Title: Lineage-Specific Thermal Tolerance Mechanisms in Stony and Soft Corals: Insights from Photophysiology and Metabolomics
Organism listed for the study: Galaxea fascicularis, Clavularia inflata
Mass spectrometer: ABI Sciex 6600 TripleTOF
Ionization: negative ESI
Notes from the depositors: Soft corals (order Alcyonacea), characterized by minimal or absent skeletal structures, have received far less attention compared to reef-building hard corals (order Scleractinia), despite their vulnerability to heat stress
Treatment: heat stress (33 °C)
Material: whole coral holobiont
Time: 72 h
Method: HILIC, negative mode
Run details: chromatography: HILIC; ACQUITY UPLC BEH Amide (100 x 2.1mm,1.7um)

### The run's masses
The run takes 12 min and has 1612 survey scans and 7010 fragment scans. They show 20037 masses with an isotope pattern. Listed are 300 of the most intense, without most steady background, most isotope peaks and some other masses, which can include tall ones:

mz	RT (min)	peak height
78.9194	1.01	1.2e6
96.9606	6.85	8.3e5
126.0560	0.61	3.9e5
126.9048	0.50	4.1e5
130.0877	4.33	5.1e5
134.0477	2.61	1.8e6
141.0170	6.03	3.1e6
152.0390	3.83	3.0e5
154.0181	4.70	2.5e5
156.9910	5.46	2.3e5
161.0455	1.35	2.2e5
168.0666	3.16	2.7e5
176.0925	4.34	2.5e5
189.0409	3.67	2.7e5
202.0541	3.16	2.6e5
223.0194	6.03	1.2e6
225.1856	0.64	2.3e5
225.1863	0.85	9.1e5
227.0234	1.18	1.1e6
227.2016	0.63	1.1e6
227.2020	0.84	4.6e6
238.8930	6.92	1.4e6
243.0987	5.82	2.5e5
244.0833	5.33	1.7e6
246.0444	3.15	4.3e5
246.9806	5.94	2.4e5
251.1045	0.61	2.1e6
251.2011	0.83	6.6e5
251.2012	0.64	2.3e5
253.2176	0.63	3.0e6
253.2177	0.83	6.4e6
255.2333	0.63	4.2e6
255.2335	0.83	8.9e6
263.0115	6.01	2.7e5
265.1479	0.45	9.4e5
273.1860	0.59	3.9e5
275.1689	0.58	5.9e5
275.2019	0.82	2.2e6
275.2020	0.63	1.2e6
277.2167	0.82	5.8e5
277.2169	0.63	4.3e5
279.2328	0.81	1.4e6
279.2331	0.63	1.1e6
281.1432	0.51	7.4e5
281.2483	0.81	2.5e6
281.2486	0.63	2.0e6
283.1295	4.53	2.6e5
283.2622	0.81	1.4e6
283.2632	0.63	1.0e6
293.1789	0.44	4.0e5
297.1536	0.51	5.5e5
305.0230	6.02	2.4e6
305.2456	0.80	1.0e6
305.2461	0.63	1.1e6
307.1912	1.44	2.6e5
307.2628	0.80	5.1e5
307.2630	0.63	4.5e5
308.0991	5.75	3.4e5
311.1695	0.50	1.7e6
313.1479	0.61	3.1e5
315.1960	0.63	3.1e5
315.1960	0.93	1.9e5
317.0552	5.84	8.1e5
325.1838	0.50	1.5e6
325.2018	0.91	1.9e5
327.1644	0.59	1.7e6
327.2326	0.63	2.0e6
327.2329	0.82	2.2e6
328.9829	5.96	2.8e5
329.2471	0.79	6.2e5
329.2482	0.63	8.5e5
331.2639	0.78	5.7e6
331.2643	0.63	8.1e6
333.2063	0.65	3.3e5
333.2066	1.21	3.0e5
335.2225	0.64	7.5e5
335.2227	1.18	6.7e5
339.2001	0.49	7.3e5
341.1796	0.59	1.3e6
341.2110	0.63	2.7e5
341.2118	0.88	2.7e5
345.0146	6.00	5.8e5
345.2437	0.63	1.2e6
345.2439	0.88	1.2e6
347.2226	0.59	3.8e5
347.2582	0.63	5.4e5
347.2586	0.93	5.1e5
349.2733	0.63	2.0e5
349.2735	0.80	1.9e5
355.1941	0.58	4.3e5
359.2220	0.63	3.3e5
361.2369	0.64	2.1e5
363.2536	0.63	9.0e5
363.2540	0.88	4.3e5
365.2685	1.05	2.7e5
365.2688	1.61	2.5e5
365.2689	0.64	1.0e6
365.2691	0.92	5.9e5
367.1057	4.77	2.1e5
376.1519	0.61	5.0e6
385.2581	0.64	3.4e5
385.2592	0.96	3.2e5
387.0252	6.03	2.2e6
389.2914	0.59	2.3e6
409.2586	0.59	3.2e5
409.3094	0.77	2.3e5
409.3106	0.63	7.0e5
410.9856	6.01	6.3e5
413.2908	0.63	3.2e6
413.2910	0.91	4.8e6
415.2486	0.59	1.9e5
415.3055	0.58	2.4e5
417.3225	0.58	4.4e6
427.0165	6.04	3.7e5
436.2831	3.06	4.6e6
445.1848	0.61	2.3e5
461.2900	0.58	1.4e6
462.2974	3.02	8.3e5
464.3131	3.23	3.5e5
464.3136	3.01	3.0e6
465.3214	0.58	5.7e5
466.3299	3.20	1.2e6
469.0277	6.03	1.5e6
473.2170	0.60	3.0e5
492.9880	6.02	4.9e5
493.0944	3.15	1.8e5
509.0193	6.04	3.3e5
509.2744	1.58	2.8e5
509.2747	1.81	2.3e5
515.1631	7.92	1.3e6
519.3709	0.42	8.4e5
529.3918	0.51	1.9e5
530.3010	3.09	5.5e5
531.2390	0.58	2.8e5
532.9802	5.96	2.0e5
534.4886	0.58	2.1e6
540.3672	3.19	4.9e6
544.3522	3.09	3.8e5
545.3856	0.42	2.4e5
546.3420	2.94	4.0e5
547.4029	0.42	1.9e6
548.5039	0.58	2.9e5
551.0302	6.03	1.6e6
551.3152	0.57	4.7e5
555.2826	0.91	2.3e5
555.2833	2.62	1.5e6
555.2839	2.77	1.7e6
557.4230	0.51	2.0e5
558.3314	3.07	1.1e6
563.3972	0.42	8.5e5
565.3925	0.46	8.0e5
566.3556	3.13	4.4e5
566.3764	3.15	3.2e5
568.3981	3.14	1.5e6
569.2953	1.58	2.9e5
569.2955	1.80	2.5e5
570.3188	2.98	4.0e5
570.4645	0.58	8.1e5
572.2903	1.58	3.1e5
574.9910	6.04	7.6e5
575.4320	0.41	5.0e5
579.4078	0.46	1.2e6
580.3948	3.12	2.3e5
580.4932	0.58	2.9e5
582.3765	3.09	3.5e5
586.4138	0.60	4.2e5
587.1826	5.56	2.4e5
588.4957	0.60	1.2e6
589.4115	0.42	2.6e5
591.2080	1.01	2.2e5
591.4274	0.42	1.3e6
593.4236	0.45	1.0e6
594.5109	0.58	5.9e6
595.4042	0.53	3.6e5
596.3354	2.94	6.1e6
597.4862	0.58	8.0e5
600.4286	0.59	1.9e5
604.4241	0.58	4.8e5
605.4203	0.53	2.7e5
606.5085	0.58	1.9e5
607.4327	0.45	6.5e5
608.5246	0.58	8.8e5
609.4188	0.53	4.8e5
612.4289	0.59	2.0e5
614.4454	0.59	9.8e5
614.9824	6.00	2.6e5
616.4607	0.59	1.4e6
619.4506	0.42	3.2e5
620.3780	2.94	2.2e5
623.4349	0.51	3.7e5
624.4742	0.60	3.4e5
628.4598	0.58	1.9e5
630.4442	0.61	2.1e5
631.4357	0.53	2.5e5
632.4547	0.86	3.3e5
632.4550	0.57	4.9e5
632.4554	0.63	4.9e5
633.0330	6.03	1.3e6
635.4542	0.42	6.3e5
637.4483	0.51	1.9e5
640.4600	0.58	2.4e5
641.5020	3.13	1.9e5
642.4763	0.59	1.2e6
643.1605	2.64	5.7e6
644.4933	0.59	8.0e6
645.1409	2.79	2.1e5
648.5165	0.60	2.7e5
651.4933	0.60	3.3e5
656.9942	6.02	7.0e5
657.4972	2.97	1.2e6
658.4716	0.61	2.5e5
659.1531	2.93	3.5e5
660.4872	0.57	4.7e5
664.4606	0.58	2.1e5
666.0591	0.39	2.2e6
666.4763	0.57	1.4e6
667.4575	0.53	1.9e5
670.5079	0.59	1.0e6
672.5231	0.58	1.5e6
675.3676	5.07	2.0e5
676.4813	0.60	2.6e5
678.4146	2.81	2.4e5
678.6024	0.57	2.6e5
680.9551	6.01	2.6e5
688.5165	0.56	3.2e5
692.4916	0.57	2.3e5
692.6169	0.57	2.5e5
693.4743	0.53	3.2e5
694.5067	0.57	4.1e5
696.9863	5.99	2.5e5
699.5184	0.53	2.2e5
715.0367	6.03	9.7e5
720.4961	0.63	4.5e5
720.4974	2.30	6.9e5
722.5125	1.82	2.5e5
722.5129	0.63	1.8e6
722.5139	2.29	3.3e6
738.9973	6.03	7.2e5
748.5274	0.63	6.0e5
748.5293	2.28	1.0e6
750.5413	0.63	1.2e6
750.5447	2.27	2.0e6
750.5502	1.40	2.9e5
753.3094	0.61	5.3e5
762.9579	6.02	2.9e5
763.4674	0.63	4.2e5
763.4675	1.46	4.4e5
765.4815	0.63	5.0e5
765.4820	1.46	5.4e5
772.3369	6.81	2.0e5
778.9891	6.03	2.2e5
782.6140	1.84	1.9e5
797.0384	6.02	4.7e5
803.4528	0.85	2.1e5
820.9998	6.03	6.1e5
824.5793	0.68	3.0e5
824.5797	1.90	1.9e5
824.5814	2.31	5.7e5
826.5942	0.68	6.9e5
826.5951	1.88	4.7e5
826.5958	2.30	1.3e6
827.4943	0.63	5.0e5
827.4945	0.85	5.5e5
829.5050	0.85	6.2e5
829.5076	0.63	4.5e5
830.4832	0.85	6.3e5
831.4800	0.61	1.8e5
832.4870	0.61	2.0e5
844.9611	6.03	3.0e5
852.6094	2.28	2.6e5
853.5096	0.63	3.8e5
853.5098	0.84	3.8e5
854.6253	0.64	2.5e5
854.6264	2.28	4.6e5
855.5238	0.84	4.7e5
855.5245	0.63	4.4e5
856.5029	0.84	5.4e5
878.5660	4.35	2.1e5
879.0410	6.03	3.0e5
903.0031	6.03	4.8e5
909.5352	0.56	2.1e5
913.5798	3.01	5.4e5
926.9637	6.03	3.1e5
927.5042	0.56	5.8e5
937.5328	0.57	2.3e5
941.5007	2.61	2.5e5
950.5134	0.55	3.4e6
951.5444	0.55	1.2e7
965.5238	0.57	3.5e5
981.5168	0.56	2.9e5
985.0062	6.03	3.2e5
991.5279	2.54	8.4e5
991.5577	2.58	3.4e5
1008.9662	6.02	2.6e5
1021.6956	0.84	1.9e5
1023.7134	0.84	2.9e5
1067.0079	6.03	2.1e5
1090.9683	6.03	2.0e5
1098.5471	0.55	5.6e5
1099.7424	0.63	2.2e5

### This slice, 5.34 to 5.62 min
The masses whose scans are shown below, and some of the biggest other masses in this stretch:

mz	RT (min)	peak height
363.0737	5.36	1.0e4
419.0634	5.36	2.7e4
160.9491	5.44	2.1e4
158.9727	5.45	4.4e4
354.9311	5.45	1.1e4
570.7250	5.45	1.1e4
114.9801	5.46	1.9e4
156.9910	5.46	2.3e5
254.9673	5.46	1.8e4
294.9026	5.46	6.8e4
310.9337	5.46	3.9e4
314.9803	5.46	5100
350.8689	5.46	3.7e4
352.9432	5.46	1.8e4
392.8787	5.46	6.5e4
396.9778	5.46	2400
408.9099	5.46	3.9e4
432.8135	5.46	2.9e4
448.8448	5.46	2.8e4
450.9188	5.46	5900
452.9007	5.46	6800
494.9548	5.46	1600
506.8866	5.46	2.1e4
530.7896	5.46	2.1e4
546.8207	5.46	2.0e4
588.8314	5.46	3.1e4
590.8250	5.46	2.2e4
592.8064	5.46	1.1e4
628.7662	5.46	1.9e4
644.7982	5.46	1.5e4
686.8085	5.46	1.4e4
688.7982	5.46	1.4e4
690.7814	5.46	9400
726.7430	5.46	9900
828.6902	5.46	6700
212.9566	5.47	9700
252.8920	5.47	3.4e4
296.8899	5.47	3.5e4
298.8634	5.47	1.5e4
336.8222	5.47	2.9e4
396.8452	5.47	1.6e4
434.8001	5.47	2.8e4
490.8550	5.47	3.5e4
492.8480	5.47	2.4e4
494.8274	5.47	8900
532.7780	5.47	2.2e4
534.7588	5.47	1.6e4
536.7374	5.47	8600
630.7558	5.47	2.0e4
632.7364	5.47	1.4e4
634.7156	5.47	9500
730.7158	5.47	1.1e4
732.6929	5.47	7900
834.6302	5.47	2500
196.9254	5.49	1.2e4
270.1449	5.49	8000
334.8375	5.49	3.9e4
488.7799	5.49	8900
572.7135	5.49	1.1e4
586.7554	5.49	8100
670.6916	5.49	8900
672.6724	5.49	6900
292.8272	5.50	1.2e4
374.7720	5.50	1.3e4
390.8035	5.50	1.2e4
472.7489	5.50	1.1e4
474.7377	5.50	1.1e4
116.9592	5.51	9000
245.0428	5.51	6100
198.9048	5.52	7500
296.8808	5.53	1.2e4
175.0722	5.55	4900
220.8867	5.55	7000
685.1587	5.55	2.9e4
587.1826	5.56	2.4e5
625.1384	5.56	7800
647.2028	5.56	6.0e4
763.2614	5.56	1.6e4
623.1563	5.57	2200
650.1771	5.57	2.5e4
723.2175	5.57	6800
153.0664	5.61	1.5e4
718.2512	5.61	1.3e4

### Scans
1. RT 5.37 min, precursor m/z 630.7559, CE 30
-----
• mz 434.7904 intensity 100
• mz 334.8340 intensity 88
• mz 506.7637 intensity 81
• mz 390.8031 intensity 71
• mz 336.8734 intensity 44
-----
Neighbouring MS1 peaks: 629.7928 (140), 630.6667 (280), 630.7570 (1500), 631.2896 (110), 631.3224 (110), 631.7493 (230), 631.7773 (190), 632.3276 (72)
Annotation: Likely inorganic or metal-containing ion. A better scan would help confirm this. Estimated probability 0.78.

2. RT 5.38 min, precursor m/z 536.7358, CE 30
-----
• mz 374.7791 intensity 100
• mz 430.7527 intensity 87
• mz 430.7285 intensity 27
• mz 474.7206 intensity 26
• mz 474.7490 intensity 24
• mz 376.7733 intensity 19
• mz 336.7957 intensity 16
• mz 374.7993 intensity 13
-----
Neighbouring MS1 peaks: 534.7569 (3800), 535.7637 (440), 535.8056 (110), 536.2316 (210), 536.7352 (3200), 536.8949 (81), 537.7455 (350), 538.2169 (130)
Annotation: Likely inorganic or metal-containing ion. A better scan would help confirm this. Estimated probability 0.78.

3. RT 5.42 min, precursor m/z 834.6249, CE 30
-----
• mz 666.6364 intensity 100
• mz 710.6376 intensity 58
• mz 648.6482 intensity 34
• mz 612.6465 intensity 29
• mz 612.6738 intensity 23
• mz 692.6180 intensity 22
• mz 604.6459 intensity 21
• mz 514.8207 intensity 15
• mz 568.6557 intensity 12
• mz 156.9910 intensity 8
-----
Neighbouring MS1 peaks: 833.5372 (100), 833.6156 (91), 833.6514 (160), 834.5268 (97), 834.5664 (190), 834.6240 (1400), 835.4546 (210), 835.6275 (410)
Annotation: Tentatively the lipid PC 36:0 (C44H88NO8P, [M+HCOO]-). Estimated probability 0.63.
Annotated peaks: 156.9910 C2H6O6P-; 612.6465 C43H82N-; 692.6180 C43H82NO5-

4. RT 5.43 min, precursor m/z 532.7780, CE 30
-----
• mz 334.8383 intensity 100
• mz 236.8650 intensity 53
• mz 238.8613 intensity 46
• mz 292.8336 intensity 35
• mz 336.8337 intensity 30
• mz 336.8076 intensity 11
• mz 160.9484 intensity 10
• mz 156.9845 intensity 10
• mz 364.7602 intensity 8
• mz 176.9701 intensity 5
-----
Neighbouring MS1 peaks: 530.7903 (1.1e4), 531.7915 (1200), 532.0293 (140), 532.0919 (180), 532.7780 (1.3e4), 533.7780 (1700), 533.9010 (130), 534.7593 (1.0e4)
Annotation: Likely inorganic or metal-containing ion. Estimated probability 0.80.

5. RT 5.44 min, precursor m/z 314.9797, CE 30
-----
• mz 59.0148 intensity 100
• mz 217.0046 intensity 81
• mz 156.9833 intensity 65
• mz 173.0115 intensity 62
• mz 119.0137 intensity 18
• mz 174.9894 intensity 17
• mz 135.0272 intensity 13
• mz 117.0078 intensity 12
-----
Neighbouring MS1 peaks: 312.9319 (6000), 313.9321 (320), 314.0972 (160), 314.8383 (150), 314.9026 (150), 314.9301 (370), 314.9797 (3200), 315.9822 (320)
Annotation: Possibly a dimer of the ion at 156.9833. Precursor loses H3PO4 to 217.0046. Small ions: 59.0148 C2H3O2-.

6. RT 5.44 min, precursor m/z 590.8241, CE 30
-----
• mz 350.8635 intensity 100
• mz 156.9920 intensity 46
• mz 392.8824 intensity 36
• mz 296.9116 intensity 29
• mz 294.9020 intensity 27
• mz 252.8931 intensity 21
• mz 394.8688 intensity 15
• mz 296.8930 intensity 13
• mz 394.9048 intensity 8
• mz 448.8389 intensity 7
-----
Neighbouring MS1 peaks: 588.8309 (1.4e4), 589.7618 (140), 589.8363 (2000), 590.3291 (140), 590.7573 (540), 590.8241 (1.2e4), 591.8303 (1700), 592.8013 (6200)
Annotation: Likely inorganic or metal-containing ion. Estimated probability 0.80.

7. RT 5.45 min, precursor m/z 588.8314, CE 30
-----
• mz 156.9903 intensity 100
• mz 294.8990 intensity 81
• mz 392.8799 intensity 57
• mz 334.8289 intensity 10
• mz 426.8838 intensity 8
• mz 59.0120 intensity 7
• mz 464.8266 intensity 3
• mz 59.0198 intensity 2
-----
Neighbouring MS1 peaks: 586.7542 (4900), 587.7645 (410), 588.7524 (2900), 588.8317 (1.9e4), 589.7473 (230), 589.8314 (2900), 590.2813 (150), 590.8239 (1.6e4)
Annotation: Probably not a sample metabolite as such: salt cluster ion, C8H7O14ClF3Na4K2-. Estimated probability 0.64.

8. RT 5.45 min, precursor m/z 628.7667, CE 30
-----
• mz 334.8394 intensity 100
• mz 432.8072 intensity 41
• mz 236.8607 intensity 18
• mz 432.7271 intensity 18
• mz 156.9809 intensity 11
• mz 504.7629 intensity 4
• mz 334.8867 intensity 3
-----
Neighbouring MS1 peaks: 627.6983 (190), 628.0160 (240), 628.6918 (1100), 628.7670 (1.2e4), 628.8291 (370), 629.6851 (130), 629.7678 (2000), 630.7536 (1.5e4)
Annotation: Likely inorganic or metal-containing ion. A better scan would help confirm this. Estimated probability 0.78.

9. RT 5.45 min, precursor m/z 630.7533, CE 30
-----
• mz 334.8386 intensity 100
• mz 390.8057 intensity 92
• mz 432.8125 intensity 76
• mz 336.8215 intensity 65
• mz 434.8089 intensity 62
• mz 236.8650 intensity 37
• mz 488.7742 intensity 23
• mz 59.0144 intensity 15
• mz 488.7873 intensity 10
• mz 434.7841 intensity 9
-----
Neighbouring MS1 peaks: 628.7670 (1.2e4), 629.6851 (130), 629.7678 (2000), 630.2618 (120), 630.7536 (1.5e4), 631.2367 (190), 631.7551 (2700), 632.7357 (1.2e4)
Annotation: Likely inorganic or metal-containing ion. A better scan would help confirm this. Estimated probability 0.78.

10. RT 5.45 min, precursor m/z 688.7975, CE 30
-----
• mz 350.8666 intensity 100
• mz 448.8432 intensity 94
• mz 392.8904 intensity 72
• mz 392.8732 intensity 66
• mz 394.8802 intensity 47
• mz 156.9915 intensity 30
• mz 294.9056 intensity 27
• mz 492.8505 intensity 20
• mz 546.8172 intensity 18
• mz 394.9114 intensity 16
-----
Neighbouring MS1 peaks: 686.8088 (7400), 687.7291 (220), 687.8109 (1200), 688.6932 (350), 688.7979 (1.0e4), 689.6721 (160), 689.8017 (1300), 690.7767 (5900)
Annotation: Likely inorganic or metal-containing ion. Estimated probability 0.80.

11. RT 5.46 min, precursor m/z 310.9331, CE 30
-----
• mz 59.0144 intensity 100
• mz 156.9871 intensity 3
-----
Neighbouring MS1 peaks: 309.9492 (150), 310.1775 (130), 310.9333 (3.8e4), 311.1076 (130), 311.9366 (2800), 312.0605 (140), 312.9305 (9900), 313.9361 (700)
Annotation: Probably not a sample metabolite as such: salt cluster ion, C4H10O9PK2-. Estimated probability 0.96.

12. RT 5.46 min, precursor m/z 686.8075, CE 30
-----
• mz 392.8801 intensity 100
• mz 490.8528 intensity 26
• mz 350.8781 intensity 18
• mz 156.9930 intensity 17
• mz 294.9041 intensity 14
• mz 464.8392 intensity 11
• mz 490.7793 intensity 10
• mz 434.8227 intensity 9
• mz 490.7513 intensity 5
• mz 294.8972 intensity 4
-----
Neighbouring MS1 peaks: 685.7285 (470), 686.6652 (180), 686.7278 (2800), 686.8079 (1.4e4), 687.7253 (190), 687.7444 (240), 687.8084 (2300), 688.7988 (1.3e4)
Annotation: Likely inorganic or metal-containing ion. Estimated probability 0.80.

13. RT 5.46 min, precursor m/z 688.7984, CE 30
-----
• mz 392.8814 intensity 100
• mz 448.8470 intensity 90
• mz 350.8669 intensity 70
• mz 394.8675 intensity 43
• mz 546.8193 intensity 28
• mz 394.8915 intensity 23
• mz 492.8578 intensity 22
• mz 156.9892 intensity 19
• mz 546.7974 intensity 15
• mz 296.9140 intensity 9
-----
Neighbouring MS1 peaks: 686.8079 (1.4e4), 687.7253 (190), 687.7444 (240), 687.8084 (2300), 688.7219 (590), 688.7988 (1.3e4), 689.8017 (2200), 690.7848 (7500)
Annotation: Likely inorganic or metal-containing ion. Estimated probability 0.80.

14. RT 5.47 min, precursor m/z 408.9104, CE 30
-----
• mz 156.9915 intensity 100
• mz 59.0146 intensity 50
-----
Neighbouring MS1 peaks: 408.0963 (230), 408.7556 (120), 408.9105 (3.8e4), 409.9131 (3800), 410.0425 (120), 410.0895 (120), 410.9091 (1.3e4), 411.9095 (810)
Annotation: Probably not a sample metabolite as such: salt cluster ion, C5H8O14SNa2K-. A better scan would help confirm this. Estimated probability 0.79.

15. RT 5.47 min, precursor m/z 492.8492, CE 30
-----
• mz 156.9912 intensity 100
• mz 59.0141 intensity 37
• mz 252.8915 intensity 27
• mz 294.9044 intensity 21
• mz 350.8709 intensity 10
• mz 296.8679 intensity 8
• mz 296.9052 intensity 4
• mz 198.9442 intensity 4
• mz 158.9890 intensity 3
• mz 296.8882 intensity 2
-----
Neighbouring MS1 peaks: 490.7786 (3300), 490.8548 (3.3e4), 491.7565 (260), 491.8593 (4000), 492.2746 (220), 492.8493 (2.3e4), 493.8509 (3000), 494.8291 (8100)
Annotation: Likely inorganic or metal-containing ion. Estimated probability 0.80.

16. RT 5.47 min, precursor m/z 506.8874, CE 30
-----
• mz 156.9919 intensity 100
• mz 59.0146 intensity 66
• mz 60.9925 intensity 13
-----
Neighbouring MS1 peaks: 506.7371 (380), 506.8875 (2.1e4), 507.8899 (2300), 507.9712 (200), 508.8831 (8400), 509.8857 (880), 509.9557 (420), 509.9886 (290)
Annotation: Probably not a sample metabolite as such: salt cluster ion, C4H6O13F6P2Na3-. A better scan would help confirm this. Estimated probability 0.76.

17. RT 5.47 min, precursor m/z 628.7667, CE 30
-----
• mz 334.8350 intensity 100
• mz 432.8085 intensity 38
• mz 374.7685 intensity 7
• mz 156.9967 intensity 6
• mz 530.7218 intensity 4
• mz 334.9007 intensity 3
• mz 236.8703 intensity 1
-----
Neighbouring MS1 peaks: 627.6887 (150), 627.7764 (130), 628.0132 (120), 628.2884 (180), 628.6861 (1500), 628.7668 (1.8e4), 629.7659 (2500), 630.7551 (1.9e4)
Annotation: Likely inorganic or metal-containing ion. Estimated probability 0.80.

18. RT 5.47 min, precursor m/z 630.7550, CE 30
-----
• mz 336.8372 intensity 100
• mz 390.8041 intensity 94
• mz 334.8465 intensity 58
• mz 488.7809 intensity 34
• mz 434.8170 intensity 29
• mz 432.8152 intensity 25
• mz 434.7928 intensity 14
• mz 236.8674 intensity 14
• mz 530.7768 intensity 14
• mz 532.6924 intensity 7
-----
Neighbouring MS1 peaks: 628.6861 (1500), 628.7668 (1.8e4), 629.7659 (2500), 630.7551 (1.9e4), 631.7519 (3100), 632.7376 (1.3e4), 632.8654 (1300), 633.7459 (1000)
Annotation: Likely inorganic or metal-containing ion. Estimated probability 0.80.

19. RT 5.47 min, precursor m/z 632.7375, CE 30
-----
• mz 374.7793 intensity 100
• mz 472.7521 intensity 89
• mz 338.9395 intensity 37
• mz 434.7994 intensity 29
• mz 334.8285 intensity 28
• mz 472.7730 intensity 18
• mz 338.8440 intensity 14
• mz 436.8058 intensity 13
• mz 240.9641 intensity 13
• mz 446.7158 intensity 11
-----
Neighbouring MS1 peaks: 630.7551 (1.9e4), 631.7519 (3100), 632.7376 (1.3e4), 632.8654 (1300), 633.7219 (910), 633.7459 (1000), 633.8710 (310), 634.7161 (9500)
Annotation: Likely inorganic or metal-containing ion. Estimated probability 0.80.

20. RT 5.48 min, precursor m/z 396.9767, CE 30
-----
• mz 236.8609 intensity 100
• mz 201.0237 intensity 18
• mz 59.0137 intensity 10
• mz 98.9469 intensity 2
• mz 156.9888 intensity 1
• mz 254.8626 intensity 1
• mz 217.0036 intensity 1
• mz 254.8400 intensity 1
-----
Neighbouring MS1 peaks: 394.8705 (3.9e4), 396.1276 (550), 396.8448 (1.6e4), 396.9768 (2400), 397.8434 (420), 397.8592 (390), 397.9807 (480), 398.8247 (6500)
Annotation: Likely inorganic or metal-containing ion. Estimated probability 0.80. The spectrum may be mixed.

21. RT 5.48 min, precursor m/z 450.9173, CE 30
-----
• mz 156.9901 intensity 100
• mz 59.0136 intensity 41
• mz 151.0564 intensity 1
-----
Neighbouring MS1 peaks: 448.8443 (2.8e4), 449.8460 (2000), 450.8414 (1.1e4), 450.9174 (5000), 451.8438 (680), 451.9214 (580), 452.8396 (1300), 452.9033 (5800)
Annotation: Probably not a sample metabolite as such: salt cluster ion, C2H9O12F3PNa6-. A better scan would help confirm this. Estimated probability 0.88. The spectrum may be mixed.

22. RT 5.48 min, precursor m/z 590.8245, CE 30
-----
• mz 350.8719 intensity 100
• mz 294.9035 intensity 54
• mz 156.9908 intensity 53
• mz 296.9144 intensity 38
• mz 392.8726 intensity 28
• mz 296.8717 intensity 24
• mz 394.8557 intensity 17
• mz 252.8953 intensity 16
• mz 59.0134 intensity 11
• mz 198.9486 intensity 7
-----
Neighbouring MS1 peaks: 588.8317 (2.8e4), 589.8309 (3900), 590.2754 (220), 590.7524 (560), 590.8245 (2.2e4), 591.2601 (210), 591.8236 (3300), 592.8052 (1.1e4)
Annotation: Likely inorganic or metal-containing ion. Estimated probability 0.80.

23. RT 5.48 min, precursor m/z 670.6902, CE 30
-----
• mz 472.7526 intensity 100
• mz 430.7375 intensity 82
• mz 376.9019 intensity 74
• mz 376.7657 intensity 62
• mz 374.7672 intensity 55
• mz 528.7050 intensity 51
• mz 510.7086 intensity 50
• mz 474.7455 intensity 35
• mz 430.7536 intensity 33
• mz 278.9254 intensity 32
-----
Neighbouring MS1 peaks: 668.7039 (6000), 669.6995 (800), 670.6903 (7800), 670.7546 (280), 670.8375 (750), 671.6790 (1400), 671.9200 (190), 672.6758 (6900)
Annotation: Likely inorganic or metal-containing ion. A better scan would help confirm this. Estimated probability 0.78.

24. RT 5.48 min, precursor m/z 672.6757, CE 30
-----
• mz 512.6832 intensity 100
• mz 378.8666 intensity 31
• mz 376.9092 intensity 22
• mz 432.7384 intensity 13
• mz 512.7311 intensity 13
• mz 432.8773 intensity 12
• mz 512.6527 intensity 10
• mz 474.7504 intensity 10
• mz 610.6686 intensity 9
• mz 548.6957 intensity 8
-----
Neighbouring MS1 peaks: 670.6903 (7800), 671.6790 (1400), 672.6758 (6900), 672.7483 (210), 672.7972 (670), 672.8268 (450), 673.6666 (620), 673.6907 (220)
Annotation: Likely inorganic or metal-containing ion. A better scan would help confirm this. Estimated probability 0.78.

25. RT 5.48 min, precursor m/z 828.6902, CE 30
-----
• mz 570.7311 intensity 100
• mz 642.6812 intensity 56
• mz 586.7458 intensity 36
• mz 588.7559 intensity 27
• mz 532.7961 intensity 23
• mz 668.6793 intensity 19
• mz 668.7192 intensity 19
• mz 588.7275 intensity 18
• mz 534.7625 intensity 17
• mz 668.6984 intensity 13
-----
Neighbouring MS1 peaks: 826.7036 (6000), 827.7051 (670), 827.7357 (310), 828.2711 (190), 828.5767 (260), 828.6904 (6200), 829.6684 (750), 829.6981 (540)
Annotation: Best ion formula, uncertain: C48H94NO9-. A better scan would help confirm this. Much of the strong signal is not assigned to this ion.

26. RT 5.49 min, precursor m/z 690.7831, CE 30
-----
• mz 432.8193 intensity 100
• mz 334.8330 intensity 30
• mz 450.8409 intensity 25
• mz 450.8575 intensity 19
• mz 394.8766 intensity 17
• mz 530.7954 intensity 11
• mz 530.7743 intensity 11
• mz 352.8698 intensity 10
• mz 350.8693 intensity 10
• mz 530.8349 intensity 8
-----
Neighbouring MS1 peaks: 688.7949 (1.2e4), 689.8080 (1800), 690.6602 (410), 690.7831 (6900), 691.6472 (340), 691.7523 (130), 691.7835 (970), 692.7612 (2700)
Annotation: Likely inorganic or metal-containing ion. A better scan would help confirm this. Estimated probability 0.78.

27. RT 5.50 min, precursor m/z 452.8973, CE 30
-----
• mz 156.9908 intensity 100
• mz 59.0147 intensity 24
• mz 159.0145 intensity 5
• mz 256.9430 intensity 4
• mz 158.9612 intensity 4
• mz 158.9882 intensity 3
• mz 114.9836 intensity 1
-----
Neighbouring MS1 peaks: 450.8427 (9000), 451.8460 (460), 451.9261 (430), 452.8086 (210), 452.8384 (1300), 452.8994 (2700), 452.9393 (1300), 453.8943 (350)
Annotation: Probably not a sample metabolite as such: salt cluster ion, C4H6N2O15Na4K-. Estimated probability 0.90. The spectrum may be mixed.

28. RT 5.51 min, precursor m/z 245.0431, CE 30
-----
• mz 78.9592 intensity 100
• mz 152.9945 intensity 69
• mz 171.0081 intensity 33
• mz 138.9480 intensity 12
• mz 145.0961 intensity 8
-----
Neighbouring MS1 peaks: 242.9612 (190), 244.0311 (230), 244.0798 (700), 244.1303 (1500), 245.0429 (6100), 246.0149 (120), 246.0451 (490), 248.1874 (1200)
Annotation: Best ion formula, uncertain: C7H14ClO7-. Another ion of the same compound would help confirm this.

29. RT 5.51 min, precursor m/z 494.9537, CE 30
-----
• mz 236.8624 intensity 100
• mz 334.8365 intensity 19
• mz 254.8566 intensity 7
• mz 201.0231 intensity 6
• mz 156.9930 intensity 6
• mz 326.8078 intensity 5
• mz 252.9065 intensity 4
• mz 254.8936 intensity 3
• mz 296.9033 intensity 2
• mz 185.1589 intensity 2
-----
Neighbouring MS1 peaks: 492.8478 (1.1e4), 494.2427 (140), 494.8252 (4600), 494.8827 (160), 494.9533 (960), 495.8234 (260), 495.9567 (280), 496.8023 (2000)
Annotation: Likely inorganic or metal-containing ion. Estimated probability 0.80. The spectrum may be mixed.

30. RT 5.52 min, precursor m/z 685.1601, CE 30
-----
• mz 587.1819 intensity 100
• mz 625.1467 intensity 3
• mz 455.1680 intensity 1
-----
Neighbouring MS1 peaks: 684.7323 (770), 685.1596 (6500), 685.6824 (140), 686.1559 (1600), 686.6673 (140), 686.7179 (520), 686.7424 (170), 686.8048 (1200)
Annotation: Best ion formula, uncertain: C29H33O19-. Another ion of the same compound would help confirm this. Much of the strong signal is not assigned to this ion.

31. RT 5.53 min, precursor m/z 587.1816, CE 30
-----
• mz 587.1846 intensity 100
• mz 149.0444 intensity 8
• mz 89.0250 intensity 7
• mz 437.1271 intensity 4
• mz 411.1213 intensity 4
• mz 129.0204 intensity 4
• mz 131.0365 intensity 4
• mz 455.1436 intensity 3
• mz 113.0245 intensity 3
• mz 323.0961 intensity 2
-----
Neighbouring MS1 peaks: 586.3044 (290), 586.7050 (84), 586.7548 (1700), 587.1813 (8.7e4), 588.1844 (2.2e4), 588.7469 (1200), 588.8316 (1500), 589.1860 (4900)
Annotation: Ion C22H35O18-, likely [M-H]- of C22H36O18; structure open. Estimated probability 0.82.
Annotated peaks: 89.0250 C3H5O3-; 113.0245 C5H5O3-; 129.0204 C5H5O4-; 149.0444 C5H9O5-; 323.0961 C12H19O10-; 437.1271 C17H25O13-; 455.1436 C17H27O14-; 587.1846 C22H35O18- (precursor)

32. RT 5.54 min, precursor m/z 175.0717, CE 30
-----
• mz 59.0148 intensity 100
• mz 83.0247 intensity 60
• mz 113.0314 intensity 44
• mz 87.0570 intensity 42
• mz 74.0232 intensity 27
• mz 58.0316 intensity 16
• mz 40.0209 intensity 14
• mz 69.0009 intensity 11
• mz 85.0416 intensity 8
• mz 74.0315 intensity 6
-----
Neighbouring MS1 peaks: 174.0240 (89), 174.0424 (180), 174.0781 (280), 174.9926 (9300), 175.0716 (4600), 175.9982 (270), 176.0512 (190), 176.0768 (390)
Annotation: Ion C6H11N2O4-, likely [M-H]- of C6H12N2O4; structure open. Estimated probability 0.85. The spectrum may be mixed.
Annotated peaks: 59.0148 C2H3O2-; 83.0247 C3H3N2O-; 85.0416 C3H5N2O-; 87.0570 C3H7N2O-

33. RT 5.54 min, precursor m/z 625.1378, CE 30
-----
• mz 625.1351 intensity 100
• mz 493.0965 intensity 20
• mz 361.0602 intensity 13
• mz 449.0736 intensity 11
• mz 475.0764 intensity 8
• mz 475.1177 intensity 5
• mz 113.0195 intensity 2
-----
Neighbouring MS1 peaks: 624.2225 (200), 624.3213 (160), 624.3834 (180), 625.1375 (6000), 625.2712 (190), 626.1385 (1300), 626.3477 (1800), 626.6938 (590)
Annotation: Precursor loses C5H8O4 to 493.0965. Candidate ion formulas, none certain: C38H23F2N2O3S-, score 0.22; C41H22FN2O2S-, score 0.15.

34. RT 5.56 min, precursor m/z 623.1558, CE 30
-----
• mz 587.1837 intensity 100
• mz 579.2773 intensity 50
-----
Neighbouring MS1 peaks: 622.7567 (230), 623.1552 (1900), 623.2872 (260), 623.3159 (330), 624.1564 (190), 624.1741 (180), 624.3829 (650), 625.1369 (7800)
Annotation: Elutes with scan 31, and together they fit one molecule, C22H36O18, as [M-H]- there and [M+Cl]- here. That would make the ion C22H36ClO18-.
Annotated peaks: 587.1837 C22H35O18-

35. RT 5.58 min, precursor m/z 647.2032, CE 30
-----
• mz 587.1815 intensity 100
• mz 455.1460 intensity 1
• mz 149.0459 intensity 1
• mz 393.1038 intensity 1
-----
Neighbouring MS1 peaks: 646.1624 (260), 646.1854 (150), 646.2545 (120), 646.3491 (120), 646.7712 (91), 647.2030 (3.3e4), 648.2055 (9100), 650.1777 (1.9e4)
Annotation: Comes out with scan 31, and together they fit one molecule, C22H36O18, as [M-H]- there and [M+CH3COO]- here. That would make the ion C24H39O20-.
Annotated peaks: 587.1815 C22H35O18-

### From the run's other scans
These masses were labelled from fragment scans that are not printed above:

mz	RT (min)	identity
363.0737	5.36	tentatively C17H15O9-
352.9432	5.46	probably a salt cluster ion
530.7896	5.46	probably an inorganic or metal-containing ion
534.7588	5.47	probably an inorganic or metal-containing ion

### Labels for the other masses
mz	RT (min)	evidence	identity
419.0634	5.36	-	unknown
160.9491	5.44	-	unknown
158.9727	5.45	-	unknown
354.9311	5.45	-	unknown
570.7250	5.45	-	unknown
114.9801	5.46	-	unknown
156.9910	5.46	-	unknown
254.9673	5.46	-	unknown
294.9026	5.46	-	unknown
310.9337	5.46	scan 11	probably a salt cluster ion
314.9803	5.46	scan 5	unknown
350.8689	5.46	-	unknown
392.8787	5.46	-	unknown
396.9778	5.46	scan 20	probably an inorganic or metal-containing ion
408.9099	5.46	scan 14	probably a salt cluster ion
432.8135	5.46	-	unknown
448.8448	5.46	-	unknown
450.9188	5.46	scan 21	probably a salt cluster ion
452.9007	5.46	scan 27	probably a salt cluster ion
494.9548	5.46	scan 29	probably an inorganic or metal-containing ion
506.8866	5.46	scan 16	probably a salt cluster ion
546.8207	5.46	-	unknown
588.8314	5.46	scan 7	probably a salt cluster ion
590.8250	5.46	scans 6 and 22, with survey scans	probably an isotope peak of 588.8314
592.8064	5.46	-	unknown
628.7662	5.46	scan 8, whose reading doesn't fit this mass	unknown
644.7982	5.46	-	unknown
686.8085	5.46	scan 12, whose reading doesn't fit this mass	unknown
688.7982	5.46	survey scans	probably an isotope peak of 686.8085
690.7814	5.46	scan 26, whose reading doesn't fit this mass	unknown
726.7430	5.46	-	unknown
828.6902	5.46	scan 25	tentatively C48H94NO9- (the spectrum may be mixed)
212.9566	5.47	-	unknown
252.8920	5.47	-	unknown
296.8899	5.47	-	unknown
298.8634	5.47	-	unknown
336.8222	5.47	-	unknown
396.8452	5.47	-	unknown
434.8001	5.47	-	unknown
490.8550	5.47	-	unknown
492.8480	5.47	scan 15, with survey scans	probably an isotope peak of 490.8550
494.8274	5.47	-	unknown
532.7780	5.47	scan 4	probably an inorganic or metal-containing ion
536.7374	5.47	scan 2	probably an inorganic or metal-containing ion
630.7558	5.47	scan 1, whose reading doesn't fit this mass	unknown
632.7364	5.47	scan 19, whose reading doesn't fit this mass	unknown
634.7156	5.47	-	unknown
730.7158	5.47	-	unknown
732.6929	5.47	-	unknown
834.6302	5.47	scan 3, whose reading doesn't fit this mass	unknown
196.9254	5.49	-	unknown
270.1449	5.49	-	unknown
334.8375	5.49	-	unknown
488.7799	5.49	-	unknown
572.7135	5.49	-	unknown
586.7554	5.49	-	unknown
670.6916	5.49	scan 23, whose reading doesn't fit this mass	unknown
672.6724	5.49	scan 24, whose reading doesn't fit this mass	unknown
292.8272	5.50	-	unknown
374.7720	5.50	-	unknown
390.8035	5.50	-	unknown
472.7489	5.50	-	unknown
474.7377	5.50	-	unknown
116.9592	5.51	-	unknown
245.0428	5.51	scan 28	tentatively C7H14ClO7-
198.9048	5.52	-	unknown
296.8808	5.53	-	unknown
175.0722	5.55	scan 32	probably C6H12N2O4 [M-H]- (the spectrum may be mixed)
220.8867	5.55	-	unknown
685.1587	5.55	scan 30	tentatively C29H33O19- (the spectrum may be mixed)
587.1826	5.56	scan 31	probably C22H36O18 [M-H]-
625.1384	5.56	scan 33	unknown
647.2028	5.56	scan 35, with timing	probably [M+CH3COO]- of the molecule that gives 587.1826 (C22H36O18)
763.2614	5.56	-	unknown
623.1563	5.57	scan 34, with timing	probably [M+Cl]- of the molecule that gives 587.1826 (C22H36O18)
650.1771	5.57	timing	probably [M+NO3]- of the molecule that gives 587.1826 (C22H36O18)
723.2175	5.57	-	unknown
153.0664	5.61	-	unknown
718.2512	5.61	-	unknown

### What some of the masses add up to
- At 5.56 min, 4 masses probably come from one molecule, C22H36O18: 587.1826 [M-H]-, 647.2028 [M+CH3COO]-, 623.1563 [M+Cl]- and 650.1771 [M+NO3]-.